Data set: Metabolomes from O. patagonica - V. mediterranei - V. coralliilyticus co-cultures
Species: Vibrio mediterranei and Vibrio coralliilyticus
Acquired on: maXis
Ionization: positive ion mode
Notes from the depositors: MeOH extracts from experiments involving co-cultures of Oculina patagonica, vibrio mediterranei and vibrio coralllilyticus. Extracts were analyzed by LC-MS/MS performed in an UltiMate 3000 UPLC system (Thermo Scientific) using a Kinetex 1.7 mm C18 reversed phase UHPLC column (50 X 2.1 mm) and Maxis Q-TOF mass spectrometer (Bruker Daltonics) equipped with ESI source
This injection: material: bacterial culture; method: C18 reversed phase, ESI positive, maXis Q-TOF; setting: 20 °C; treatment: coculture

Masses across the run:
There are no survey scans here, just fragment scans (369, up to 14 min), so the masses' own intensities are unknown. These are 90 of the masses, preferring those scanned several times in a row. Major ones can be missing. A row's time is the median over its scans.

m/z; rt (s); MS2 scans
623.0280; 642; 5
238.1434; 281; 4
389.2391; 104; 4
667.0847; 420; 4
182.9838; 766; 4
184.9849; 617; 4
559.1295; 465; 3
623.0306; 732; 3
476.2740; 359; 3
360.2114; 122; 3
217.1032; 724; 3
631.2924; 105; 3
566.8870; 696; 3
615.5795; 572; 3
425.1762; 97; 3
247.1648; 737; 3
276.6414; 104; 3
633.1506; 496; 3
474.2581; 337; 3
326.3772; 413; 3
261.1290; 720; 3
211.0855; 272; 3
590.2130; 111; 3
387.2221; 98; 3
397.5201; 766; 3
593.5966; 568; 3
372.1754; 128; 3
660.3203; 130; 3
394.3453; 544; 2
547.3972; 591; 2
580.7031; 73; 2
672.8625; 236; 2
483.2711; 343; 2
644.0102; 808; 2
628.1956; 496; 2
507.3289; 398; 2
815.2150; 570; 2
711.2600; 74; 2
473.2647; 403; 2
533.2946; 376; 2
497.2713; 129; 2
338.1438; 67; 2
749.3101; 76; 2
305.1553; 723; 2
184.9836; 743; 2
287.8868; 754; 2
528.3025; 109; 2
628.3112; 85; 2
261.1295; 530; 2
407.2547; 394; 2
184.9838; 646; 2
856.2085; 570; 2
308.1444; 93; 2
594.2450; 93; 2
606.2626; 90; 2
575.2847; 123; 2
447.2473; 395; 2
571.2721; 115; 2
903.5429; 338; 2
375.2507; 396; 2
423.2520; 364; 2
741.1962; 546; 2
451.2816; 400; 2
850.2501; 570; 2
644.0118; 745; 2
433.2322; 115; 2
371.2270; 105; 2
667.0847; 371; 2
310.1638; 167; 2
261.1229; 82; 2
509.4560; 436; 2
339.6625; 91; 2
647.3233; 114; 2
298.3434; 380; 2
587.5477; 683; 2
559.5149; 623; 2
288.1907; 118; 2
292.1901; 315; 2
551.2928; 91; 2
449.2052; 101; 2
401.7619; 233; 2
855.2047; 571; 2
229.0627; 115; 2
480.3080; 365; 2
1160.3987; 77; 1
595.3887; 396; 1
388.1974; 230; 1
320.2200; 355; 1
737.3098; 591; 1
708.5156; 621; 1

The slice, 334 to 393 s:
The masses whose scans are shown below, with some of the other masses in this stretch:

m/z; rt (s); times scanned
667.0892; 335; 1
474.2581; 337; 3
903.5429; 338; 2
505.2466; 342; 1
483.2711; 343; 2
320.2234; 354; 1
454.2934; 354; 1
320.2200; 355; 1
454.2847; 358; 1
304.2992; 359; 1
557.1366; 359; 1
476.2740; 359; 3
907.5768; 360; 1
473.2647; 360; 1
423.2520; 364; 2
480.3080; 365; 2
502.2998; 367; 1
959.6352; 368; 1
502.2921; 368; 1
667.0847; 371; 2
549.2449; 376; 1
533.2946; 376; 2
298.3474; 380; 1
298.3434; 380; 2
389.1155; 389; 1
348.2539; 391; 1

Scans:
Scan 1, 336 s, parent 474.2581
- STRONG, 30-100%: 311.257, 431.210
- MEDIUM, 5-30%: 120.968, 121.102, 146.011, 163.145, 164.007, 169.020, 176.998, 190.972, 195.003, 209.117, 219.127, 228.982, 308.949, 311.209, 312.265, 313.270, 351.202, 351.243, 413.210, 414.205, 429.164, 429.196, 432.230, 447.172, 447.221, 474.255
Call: Composition C21H42NNaO7P+; not identified further. Much of the strong signal is not assigned to this ion.

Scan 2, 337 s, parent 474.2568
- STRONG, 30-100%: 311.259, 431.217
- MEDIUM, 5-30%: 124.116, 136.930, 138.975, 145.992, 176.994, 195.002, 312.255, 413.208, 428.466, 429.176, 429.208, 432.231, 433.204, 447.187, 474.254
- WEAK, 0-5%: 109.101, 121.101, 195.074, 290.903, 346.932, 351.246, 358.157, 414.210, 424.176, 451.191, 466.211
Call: Likely the lipid LPE 16:1 (C21H42NO7P, [M+Na]+). Estimated probability 0.75.
Annotated peaks:
  m/z 474.254 C21H42NNaO7P+ (precursor)
  m/z 431.217 C19H37NaO7P+ loss of C2H5N
  m/z 413.208 C19H35NaO6P+ loss of C2H7NO
  m/z 312.255 C18H34NO3+
  m/z 195.002 C3H9NaO6P+
  m/z 121.101 C9H13+
  m/z 109.101 C8H13+

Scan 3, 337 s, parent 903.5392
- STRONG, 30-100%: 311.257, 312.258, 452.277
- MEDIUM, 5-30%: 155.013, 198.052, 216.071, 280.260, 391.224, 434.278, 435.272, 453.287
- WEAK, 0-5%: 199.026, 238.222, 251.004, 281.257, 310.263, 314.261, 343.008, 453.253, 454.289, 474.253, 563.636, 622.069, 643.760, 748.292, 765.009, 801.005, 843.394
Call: Elutes with scan 2, and the two masses fit one molecule, C21H42NO7P, as [M+Na]+ there and [2M+H]+ here. So this ion is probably C42H85N2O14P2+.
Annotated peaks:
  m/z 311.257 C19H35O3+
  m/z 198.052 C5H13NO5P+

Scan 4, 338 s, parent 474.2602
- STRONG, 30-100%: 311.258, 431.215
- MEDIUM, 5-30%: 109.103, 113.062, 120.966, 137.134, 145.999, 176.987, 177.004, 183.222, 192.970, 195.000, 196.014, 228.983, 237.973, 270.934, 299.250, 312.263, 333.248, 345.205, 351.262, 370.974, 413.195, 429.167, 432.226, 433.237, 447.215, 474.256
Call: Likely the lipid LPE 16:1 (C21H42NO7P, [M+Na]+). Estimated probability 0.75.
Annotated peaks:
  m/z 474.256 C21H42NNaO7P+ (precursor)
  m/z 433.237 C21H38O7P+
  m/z 431.215 C19H37NaO7P+ loss of C2H5N

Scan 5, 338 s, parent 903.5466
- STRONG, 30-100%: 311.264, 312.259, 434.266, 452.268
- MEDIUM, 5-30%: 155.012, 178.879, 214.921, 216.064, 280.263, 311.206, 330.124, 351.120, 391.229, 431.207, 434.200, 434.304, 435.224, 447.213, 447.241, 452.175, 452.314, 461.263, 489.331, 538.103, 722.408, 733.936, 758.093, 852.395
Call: Comes out with scan 2, and the two masses fit one molecule, C21H42NO7P, as [M+Na]+ there and [2M+H]+ here. So this ion is probably C42H85N2O14P2+.
Annotated peaks:
  m/z 280.263 C18H34NO+
  m/z 216.064 C5H15NO6P+

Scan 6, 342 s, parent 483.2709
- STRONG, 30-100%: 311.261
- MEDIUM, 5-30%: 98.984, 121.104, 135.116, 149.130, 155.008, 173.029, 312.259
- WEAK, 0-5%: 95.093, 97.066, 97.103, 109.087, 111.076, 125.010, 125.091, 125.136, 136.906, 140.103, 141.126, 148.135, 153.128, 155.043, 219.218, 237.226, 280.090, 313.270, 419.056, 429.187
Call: Ion C22H44O9P+, likely [M+H]+ of C22H43O9P; structure open. Estimated probability 0.92.
Annotated peaks:
  m/z 311.261 C19H35O3+
  m/z 135.116 C10H15+
  m/z 98.984 H4O4P+

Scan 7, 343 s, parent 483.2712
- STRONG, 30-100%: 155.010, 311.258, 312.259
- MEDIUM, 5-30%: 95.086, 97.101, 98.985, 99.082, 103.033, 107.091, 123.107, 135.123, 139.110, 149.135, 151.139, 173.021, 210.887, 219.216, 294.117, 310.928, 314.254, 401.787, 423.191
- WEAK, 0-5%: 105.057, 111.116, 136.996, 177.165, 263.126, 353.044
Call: Ion C22H44O9P+, likely [M+H]+ of C22H43O9P; structure open. This scan alone may not settle the call. Estimated probability 0.92.
Annotated peaks:
  m/z 311.258 C19H35O3+
  m/z 173.021 C3H10O6P+
  m/z 155.010 C3H8O5P+
  m/z 111.116 C8H15+
  m/z 98.985 H4O4P+
  m/z 97.101 C7H13+
  m/z 95.086 C7H11+

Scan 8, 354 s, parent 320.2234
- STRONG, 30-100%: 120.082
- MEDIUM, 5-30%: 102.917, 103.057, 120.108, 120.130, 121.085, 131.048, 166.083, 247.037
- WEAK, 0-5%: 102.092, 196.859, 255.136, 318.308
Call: Tentatively Phe-C10:0, CCCCCCCCCC(=O)NC(Cc1ccccc1)C(=O)O (C19H29NO3, [M+H]+). Estimated probability 0.54. Class: Carboxylic acids and derivatives. This scan alone may not settle the call.
Possible structures for C19H29NO3 [M+H]+ (probability):
  0.54 Phe-C10:0, CCCCCCCCCC(=O)NC(Cc1ccccc1)C(=O)O
  0.46 none of these
Annotated peaks:
  m/z 120.082 C8H10N+

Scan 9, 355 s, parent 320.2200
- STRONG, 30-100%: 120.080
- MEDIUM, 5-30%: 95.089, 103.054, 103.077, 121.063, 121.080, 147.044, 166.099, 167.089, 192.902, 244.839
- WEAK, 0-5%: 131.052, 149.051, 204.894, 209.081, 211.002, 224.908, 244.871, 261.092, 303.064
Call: Tentatively Phe-C10:0, CCCCCCCCCC(=O)NC(Cc1ccccc1)C(=O)O (C19H29NO3, [M+H]+). Estimated probability 0.56.
Possible structures for C19H29NO3 [M+H]+ (probability):
  0.56 Phe-C10:0, CCCCCCCCCC(=O)NC(Cc1ccccc1)C(=O)O
  0.04 ethyl (2S)-2-(octanoylamino)-3-phenylpropanoate, CCCCCCCC(=O)NC(Cc1ccccc1)C(=O)OCC
  0.40 none of these
Annotated peaks:
  m/z 147.044 C9H7O2+
  m/z 120.080 C8H10N+
  m/z 103.054 C8H7+

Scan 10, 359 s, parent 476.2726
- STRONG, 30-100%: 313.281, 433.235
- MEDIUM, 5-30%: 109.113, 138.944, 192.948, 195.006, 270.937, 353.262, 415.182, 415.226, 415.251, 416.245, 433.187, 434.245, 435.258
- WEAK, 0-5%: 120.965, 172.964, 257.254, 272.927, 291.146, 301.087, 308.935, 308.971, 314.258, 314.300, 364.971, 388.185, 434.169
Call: Tentatively the lipid LPE 16:0 (C21H44NO7P, [M+Na]+). Estimated probability 0.60.
Annotated peaks:
  m/z 433.235 C19H39NaO7P+ loss of C2H5N
  m/z 415.226 C19H37NaO6P+ loss of C2H7NO
  m/z 388.185 C16H32NNaO6P+ loss of C5H12O

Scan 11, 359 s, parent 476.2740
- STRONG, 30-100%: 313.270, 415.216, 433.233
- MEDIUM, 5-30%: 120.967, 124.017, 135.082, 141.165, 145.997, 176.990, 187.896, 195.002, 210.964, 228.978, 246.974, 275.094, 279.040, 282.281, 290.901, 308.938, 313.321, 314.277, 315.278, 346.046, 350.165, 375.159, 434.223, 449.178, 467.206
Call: Tentatively the lipid LPE 16:0 (C21H44NO7P, [M+Na]+).

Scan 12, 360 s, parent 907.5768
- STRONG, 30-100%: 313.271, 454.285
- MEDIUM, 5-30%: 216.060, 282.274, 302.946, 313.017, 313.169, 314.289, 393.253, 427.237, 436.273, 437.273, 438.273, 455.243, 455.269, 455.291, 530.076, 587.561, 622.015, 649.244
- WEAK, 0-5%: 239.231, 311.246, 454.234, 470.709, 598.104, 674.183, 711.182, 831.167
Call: Elutes with scan 10, and the two masses fit one molecule, C21H44NO7P, as [M+Na]+ there and [2M+H]+ here. So this ion is probably C42H89N2O14P2+.

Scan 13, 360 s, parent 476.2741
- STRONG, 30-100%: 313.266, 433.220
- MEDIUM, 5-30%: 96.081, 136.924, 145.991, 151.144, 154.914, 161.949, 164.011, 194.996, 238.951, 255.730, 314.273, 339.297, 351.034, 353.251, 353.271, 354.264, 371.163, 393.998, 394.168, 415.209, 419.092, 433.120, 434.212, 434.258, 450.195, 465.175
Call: Tentatively the lipid LPE 16:0 (C21H44NO7P, [M+Na]+). This scan alone may not settle the call. Estimated probability 0.54.
Annotated peaks:
  m/z 96.081 C6H10N+

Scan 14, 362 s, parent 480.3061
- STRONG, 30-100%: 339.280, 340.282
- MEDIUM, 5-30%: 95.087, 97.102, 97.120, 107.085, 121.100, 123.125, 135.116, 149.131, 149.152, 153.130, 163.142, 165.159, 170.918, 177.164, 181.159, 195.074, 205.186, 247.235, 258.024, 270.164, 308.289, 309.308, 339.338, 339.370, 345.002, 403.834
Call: Tentative composition C23H47NO7P+. Estimated probability 0.75. Class: Glycerophospholipids.
Annotated peaks:
  m/z 181.159 C12H21O+
  m/z 177.164 C13H21+
  m/z 149.131 C11H17+
  m/z 135.116 C10H15+
  m/z 107.085 C8H11+
  m/z 97.102 C7H13+

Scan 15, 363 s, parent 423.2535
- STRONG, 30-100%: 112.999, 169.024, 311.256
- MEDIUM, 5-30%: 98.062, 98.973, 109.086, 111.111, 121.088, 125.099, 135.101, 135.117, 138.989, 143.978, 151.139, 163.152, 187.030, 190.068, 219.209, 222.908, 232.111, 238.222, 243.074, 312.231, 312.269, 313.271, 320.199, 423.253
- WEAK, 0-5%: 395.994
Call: Ion C20H40O7P+, likely [M+H]+ of C20H39O7P; structure open. Estimated probability 0.81. Class: Glycerophospholipids. This scan alone may not settle the call.
Possible structures for C20H39O7P [M+H]+ (probability):
  0.13 CCCCCCC=CCCCCCCCC(=O)OCC(O)COP(=O)(O)OC (in silico)
  0.87 none of these
Annotated peaks:
  m/z 423.253 C20H40O7P+ (precursor)
  m/z 311.256 C19H35O3+
  m/z 135.117 C10H15+
  m/z 135.101 C6H15O3+
  m/z 112.999 CH6O4P+

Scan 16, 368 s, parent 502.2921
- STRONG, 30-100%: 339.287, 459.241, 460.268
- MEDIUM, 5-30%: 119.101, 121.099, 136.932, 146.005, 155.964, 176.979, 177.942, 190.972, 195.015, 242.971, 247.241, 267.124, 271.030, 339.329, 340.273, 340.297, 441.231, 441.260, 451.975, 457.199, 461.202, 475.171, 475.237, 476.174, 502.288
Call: Composition C23H46NNaO7P+; not identified further. This scan alone may not settle the call. Much of the strong signal is not assigned to this ion.

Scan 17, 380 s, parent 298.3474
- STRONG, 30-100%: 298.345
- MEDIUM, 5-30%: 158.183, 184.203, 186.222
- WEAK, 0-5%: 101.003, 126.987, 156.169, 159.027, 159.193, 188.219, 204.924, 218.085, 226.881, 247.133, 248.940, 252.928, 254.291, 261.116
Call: Tentative composition C20H44N+.

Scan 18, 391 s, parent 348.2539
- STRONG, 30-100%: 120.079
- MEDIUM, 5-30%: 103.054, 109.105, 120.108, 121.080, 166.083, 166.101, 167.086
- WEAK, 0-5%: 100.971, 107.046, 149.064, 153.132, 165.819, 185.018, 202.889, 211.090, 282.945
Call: Composition C21H34NO3+; not identified further. This scan alone may not settle the call. Estimated probability 0.96.
Annotated peaks:
  m/z 103.054 C8H7+

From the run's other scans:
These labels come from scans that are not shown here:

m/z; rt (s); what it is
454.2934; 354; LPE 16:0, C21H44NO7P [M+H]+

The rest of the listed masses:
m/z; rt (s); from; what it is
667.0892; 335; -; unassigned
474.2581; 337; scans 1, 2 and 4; likely LPE 16:1, C21H42NO7P [M+Na]+
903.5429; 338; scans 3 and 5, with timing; probably [2M+H]+ of the molecule that gives 474.2581 (likely LPE 16:1)
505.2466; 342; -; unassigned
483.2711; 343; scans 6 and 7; probably C22H43O9P [M+H]+
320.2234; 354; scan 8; tentatively Phe-C10:0, C19H29NO3 [M+H]+
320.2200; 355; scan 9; tentatively Phe-C10:0, C19H29NO3 [M+H]+
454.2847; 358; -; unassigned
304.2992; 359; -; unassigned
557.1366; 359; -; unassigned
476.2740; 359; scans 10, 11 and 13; tentatively LPE 16:0, C21H44NO7P [M+Na]+
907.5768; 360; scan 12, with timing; probably [2M+H]+ of the molecule that gives 476.2740 (tentatively LPE 16:0)
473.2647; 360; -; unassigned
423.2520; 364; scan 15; probably C20H39O7P [M+H]+
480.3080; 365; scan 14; tentatively C23H47NO7P+
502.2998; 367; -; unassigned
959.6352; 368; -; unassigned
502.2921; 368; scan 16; probably C23H46NNaO7P+ (the spectrum may be mixed)
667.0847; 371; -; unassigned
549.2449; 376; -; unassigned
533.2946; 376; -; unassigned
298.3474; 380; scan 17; tentatively C20H44N+
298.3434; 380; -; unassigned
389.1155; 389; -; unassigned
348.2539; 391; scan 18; probably C21H34NO3+

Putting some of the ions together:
- At 337 s, 2 masses probably come from one molecule, likely LPE 16:1 (C21H42NO7P): 474.2581 [M+Na]+ and 903.5429 [2M+H]+.
- At 359 s, 2 masses probably come from one molecule, tentatively LPE 16:0 (C21H44NO7P): 476.2740 [M+Na]+ and 907.5768 [2M+H]+.